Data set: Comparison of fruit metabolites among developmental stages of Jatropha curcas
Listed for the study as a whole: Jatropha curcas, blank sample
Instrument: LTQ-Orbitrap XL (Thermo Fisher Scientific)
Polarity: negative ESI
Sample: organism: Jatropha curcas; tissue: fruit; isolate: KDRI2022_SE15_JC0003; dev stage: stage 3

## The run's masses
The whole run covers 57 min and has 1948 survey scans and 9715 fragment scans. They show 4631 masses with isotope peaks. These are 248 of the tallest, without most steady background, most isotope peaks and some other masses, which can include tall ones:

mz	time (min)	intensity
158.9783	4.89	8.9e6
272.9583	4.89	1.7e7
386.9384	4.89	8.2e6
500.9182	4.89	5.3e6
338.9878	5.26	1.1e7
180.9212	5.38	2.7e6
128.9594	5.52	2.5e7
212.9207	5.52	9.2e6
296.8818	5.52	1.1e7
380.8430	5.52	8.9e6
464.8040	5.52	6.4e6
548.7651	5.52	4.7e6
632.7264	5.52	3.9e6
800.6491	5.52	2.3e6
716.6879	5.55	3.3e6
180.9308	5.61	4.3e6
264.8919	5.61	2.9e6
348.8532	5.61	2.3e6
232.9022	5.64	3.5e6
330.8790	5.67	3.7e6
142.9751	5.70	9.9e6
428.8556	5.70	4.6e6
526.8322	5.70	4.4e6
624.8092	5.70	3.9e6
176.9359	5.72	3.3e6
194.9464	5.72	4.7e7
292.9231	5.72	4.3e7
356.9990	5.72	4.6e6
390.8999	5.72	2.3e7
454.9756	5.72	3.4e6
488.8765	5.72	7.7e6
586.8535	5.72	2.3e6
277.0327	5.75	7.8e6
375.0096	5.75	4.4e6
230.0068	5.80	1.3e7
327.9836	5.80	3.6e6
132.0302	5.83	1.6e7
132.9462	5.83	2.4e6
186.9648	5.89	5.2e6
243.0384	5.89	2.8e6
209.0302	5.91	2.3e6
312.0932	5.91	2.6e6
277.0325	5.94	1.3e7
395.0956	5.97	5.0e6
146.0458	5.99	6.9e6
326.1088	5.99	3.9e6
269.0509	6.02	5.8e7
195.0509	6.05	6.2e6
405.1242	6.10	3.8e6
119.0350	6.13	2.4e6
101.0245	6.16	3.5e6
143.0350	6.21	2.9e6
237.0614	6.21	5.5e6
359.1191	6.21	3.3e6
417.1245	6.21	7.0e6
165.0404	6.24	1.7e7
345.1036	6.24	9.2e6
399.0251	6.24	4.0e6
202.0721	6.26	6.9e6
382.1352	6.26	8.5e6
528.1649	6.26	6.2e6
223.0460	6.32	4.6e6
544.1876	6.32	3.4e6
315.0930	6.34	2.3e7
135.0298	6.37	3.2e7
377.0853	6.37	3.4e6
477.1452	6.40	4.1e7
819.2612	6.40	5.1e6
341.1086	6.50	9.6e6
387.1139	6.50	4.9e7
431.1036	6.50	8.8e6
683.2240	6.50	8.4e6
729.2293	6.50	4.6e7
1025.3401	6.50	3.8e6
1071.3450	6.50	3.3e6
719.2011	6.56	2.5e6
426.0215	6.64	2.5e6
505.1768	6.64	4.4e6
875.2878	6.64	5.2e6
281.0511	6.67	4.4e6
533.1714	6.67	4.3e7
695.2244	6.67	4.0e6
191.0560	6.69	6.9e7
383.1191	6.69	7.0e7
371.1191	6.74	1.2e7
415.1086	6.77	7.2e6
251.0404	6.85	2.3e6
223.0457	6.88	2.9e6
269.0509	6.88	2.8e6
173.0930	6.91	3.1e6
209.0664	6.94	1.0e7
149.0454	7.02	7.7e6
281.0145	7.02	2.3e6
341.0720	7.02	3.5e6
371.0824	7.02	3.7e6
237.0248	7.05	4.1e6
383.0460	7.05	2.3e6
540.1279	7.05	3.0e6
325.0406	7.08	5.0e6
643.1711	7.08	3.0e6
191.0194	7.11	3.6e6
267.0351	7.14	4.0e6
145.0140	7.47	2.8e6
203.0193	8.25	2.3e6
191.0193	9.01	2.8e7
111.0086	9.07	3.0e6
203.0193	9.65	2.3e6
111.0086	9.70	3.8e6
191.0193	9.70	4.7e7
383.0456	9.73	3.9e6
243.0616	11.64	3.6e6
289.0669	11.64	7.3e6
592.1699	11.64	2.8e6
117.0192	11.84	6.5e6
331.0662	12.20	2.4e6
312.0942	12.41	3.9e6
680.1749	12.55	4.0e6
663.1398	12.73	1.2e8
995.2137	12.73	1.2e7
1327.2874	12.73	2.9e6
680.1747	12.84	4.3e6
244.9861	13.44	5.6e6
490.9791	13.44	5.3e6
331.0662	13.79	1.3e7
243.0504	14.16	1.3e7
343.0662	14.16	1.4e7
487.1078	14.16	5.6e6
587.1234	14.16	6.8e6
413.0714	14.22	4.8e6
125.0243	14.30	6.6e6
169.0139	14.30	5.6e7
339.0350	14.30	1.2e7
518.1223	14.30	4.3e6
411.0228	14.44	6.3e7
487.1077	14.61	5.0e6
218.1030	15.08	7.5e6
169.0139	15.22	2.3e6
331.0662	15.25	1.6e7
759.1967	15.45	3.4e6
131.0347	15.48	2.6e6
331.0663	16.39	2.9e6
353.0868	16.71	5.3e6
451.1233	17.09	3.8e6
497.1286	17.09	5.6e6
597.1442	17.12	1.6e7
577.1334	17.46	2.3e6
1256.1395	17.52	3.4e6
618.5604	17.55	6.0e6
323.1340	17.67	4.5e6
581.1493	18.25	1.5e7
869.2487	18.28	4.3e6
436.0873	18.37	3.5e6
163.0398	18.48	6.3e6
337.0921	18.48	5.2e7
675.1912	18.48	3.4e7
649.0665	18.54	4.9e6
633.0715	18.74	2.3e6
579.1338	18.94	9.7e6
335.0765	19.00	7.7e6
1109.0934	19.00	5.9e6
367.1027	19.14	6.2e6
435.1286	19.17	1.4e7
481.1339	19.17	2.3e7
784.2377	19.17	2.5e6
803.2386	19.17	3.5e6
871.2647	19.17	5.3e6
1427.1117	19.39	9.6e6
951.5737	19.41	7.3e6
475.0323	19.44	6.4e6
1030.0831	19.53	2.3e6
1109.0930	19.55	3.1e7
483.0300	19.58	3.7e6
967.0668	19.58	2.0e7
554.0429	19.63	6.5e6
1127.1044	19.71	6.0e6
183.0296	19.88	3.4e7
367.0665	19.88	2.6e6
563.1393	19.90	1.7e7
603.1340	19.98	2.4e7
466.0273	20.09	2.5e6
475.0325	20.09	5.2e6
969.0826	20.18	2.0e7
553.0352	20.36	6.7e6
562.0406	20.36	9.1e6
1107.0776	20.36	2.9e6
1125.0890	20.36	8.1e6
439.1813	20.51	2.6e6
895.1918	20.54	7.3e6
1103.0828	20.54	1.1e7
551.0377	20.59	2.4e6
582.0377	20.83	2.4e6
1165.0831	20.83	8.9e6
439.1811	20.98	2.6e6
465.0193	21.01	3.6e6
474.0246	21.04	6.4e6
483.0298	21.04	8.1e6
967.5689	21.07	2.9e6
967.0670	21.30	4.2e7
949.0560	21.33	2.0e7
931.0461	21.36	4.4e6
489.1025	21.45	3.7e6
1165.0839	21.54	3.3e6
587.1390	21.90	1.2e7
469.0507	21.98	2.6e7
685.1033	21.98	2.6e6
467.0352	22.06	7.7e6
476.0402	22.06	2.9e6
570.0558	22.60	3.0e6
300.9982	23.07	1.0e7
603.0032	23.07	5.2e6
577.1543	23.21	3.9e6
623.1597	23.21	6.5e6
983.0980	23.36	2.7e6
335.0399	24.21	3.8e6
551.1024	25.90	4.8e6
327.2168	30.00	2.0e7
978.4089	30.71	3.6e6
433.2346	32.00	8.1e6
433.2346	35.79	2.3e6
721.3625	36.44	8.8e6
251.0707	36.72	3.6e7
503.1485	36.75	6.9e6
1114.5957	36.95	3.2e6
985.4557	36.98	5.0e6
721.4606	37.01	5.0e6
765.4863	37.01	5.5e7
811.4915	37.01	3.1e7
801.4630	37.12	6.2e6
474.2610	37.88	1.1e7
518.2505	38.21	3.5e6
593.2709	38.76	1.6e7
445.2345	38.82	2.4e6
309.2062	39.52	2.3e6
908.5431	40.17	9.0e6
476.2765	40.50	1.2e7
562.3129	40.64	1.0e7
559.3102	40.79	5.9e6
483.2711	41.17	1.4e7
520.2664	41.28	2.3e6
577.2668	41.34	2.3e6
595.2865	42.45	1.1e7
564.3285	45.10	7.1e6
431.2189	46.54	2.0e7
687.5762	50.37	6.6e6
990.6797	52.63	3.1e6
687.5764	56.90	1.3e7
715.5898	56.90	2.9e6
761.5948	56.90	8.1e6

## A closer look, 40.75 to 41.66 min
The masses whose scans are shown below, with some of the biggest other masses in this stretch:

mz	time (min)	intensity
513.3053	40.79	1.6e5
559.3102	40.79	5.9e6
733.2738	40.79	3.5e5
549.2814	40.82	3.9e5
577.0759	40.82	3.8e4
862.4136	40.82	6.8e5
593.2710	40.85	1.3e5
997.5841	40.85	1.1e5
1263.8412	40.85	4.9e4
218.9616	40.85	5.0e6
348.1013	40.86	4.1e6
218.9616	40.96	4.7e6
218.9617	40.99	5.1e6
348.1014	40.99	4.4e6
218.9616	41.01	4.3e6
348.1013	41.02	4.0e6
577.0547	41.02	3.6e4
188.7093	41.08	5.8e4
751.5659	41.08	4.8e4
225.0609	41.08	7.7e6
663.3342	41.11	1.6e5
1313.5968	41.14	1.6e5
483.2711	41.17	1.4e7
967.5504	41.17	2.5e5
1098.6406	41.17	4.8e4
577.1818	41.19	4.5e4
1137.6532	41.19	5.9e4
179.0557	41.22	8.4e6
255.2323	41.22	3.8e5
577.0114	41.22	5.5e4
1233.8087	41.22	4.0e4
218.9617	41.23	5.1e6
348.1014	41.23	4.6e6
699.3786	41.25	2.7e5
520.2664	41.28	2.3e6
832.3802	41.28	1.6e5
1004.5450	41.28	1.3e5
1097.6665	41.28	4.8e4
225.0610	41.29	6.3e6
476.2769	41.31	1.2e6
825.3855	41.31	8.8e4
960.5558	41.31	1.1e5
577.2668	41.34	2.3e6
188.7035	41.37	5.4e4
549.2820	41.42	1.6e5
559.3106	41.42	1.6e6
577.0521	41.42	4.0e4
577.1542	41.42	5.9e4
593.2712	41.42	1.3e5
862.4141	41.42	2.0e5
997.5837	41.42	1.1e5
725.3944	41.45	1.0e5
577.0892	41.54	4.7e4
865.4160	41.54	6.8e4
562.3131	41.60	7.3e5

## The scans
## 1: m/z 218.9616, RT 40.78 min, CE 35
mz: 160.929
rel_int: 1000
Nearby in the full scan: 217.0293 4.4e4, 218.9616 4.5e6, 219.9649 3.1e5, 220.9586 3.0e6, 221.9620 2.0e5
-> Composition C8H5Cl2O3-; not identified further. This scan alone may not settle the call. Some main peaks are unassigned, so the spectrum may be mixed.

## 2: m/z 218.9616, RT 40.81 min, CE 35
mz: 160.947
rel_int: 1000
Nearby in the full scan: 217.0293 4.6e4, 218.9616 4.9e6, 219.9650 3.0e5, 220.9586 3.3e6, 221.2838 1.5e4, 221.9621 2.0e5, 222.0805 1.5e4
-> Tentative composition C8H5Cl2O3-. This scan alone may not settle the call. Some main peaks are unassigned, so the spectrum may be mixed.

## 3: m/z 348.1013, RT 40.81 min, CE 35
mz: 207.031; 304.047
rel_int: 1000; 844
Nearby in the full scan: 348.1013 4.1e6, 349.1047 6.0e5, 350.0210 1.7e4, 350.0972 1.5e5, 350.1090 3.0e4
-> [M-H]- of C16H19N3O4S; a weak lead is Ampicillin, CC1(C)SC2C(NC(=O)C(N)c3ccccc3)C(=O)N2C1C(=O)O or something close to it. This scan alone may not settle the call. Estimated probability 0.68.

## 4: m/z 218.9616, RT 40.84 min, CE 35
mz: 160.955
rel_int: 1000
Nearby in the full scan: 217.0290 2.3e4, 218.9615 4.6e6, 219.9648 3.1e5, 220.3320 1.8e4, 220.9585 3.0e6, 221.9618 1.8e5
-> Tentative composition C8H5Cl2O3-. Some main peaks are unassigned, so the spectrum may be mixed.

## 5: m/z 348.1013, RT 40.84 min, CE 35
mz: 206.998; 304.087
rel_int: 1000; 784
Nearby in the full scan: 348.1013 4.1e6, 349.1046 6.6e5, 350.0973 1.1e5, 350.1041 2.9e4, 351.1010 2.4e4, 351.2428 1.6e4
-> [M-H]- of C16H19N3O4S; a weak lead is Ampicillin, CC1(C)SC2C(NC(=O)C(N)c3ccccc3)C(=O)N2C1C(=O)O or something close to it. This scan alone may not settle the call. Estimated probability 0.68.

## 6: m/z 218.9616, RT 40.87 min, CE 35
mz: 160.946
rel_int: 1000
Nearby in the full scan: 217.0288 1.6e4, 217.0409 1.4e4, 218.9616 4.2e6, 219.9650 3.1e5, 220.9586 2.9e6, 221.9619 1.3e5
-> Tentative composition C8H5Cl2O3-. This scan alone may not settle the call. Some main peaks are unassigned, so the spectrum may be mixed.

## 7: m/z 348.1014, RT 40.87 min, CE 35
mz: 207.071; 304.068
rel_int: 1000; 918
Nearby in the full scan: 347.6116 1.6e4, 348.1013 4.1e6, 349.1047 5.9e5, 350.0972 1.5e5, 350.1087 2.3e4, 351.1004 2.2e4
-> Tentative composition C16H18N3O4S-. This scan alone may not settle the call.

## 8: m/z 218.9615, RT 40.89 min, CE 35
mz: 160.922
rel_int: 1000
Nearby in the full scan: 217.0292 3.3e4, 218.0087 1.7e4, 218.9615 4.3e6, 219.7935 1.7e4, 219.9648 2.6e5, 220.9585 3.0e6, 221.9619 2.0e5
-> Composition C8H5Cl2O3-; not identified further. This scan alone may not settle the call. Some main peaks are unassigned, so the spectrum may be mixed.

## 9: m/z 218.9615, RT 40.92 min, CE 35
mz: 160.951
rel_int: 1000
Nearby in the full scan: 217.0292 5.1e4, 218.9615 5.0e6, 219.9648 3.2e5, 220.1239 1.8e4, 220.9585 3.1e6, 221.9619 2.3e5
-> Composition C8H5Cl2O3-; not identified further. Some main peaks are unassigned, so the spectrum may be mixed.

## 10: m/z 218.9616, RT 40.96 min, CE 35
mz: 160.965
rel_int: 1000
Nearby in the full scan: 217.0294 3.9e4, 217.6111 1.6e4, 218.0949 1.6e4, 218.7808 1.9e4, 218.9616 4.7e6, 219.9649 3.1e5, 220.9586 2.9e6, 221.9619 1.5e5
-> Composition C8H5Cl2O3-; not identified further. This scan alone may not settle the call. Some main peaks are unassigned, so the spectrum may be mixed.

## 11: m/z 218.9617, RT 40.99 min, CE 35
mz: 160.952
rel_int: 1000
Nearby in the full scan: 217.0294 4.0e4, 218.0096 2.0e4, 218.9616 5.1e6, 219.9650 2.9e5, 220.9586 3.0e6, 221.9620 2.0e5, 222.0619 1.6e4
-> Tentatively 2,4-Dichlorophenoxyacetic acid, O=C(O)COc1ccc(Cl)cc1Cl (C8H6Cl2O3, [M-H]-). Some main peaks are unassigned, so the spectrum may be mixed.

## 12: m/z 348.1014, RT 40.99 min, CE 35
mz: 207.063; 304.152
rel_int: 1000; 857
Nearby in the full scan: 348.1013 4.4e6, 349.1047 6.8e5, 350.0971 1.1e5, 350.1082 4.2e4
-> Tentative composition C16H18N3O4S-. This scan alone may not settle the call. Some main peaks are unassigned, so the spectrum may be mixed.

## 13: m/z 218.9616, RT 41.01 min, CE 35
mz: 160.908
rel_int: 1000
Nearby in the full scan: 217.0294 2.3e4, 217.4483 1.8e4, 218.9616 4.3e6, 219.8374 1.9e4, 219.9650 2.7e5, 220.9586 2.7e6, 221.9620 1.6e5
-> Composition C8H5Cl2O3-; not identified further. This scan alone may not settle the call. Some main peaks are unassigned, so the spectrum may be mixed.

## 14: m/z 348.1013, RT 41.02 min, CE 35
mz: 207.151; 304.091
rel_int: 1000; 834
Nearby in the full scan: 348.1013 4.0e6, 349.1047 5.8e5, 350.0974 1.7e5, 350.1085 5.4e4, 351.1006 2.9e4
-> Tentative composition C16H18N3O4S-. This scan alone may not settle the call. Some main peaks are unassigned, so the spectrum may be mixed.

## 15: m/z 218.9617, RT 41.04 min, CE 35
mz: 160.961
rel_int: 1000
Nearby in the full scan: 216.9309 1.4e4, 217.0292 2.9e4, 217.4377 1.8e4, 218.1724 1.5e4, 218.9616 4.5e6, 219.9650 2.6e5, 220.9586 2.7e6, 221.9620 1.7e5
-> Composition C8H5Cl2O3-; not identified further. Some main peaks are unassigned, so the spectrum may be mixed.

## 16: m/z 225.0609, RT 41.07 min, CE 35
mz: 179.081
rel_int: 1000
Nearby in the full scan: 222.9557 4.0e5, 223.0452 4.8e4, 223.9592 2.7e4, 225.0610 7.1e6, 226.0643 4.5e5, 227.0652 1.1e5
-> Tentative composition C7H13O8-. This scan alone may not settle the call. Some main peaks are unassigned, so the spectrum may be mixed.

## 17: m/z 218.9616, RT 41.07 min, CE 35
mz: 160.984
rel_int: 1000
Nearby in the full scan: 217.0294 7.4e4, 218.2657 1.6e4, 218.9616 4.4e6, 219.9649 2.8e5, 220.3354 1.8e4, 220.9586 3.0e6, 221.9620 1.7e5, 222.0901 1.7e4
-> Tentative composition C8H5Cl2O3-. Some main peaks are unassigned, so the spectrum may be mixed.

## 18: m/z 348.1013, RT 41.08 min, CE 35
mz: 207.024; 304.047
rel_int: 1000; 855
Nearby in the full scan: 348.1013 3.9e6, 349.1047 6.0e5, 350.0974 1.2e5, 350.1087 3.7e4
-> [M-H]- of C16H19N3O4S; a weak lead is Ampicillin, CC1(C)SC2C(NC(=O)C(N)c3ccccc3)C(=O)N2C1C(=O)O or something close to it. This scan alone may not settle the call. Estimated probability 0.68.

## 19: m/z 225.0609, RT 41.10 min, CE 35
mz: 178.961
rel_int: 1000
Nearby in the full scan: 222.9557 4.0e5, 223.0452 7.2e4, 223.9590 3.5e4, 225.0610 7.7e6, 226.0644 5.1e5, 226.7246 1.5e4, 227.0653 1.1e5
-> Tentative composition C7H13O8-. This scan alone may not settle the call. Some main peaks are unassigned, so the spectrum may be mixed.

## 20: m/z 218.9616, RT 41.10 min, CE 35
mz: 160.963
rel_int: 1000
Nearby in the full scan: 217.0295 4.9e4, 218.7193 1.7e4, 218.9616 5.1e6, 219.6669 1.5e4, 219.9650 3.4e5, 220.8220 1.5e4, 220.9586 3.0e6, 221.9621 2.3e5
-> Composition C8H5Cl2O3-; not identified further. Some main peaks are unassigned, so the spectrum may be mixed.

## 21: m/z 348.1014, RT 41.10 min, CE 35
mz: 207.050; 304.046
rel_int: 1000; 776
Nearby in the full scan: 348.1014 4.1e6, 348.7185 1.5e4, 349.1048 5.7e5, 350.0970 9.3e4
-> [M-H]- of C16H19N3O4S; a weak lead is Ampicillin, CC1(C)SC2C(NC(=O)C(N)c3ccccc3)C(=O)N2C1C(=O)O or something close to it. This scan alone may not settle the call. Estimated probability 0.68.

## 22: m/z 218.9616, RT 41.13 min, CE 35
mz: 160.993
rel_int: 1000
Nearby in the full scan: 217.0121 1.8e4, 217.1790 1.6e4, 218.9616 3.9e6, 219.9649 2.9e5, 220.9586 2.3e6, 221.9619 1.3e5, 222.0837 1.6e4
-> Tentative composition C8H5Cl2O3-. This scan alone may not settle the call. Some main peaks are unassigned, so the spectrum may be mixed.

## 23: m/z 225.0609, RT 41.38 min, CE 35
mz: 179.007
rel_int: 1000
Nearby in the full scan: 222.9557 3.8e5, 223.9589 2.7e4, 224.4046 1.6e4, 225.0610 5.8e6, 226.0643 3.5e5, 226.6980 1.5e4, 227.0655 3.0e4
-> Tentative composition C7H13O8-. This scan alone may not settle the call. Some main peaks are unassigned, so the spectrum may be mixed.

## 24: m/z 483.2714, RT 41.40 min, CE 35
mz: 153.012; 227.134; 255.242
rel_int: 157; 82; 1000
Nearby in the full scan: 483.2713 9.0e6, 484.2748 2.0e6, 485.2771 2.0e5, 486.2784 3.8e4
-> Tentative composition C22H44O9P-. This scan alone may not settle the call. Some main peaks are unassigned, so the spectrum may be mixed.

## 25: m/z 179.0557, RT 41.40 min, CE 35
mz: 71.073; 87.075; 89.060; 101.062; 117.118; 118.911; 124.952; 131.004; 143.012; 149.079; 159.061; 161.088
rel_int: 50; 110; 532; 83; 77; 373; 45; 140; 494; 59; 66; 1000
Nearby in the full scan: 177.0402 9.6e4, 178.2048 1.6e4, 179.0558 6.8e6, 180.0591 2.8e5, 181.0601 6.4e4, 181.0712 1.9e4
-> Tentative composition C6H11O6-. Another ion of the same compound would help confirm this. Some main peaks are unassigned, so the spectrum may be mixed.

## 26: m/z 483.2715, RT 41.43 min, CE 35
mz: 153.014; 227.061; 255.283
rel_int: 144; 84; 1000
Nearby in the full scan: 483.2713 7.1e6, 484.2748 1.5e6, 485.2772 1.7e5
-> Tentative composition C22H44O9P-. This scan alone may not settle the call. Some main peaks are unassigned, so the spectrum may be mixed.

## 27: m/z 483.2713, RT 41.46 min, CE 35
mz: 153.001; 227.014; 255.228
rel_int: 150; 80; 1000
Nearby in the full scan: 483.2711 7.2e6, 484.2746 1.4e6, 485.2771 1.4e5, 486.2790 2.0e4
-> Tentative composition C22H44O9P-. Some main peaks are unassigned, so the spectrum may be mixed.

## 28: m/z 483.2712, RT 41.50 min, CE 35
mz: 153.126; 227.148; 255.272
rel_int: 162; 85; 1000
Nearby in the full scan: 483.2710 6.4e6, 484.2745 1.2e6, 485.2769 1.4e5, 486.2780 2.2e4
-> Tentative composition C22H44O9P-. This scan alone may not settle the call. Some main peaks are unassigned, so the spectrum may be mixed.

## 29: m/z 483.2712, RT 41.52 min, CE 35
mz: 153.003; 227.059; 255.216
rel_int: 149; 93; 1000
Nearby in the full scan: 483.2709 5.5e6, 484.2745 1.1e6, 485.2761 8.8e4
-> Tentative composition C22H44O9P-. This scan alone may not settle the call. Some main peaks are unassigned, so the spectrum may be mixed.

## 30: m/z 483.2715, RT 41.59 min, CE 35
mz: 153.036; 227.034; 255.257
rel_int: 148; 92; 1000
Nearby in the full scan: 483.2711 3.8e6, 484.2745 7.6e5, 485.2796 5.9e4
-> Tentative composition C22H44O9P-. This scan alone may not settle the call. Some main peaks are unassigned, so the spectrum may be mixed.

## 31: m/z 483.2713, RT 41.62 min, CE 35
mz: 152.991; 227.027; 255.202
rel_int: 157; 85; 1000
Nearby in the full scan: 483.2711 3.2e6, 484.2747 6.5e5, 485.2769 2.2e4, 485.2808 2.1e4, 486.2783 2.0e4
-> Tentative composition C22H44O9P-. This scan alone may not settle the call. Some main peaks are unassigned, so the spectrum may be mixed.

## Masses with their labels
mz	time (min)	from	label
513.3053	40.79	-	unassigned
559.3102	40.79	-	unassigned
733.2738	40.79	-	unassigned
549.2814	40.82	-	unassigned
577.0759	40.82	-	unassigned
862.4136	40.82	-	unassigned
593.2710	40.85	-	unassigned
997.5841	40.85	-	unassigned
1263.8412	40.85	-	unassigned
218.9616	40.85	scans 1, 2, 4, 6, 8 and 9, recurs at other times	probably C8H5Cl2O3- (the spectrum may be mixed) (perhaps background, or a peak's tail)
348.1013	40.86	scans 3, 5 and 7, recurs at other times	tentatively Ampicillin or an isomer, C16H19N3O4S [M-H]- (perhaps background, or a peak's tail)
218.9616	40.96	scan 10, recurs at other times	probably C8H5Cl2O3- (the spectrum may be mixed) (perhaps background, or a peak's tail)
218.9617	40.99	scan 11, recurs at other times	tentatively 2,4-Dichlorophenoxyacetic acid, C8H6Cl2O3 [M-H]- (the spectrum may be mixed) (perhaps background, or a peak's tail)
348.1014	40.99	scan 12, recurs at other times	tentatively C16H18N3O4S- (the spectrum may be mixed) (perhaps background, or a peak's tail)
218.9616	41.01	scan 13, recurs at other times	probably C8H5Cl2O3- (the spectrum may be mixed) (perhaps background, or a peak's tail)
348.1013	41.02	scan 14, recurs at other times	tentatively C16H18N3O4S- (the spectrum may be mixed) (perhaps background, or a peak's tail)
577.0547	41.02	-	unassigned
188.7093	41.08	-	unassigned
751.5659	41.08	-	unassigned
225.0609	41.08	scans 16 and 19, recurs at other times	tentatively C7H13O8- (the spectrum may be mixed) (perhaps background, or a peak's tail)
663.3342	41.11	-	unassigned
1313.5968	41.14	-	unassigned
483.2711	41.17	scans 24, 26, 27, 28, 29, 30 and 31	tentatively C22H44O9P- (the spectrum may be mixed)
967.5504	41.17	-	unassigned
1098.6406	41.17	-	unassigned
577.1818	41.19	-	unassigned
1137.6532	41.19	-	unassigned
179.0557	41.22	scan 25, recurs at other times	tentatively C6H11O6- (the spectrum may be mixed) (perhaps background, or a peak's tail)
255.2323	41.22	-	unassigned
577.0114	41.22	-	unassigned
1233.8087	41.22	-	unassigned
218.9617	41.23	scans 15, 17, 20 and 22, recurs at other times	probably C8H5Cl2O3- (the spectrum may be mixed) (perhaps background, or a peak's tail)
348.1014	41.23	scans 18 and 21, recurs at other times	tentatively Ampicillin or an isomer, C16H19N3O4S [M-H]- (perhaps background, or a peak's tail)
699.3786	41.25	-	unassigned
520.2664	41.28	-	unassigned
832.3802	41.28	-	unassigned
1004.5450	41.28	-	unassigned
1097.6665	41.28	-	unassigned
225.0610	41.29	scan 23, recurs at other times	tentatively C7H13O8- (the spectrum may be mixed) (perhaps background, or a peak's tail)
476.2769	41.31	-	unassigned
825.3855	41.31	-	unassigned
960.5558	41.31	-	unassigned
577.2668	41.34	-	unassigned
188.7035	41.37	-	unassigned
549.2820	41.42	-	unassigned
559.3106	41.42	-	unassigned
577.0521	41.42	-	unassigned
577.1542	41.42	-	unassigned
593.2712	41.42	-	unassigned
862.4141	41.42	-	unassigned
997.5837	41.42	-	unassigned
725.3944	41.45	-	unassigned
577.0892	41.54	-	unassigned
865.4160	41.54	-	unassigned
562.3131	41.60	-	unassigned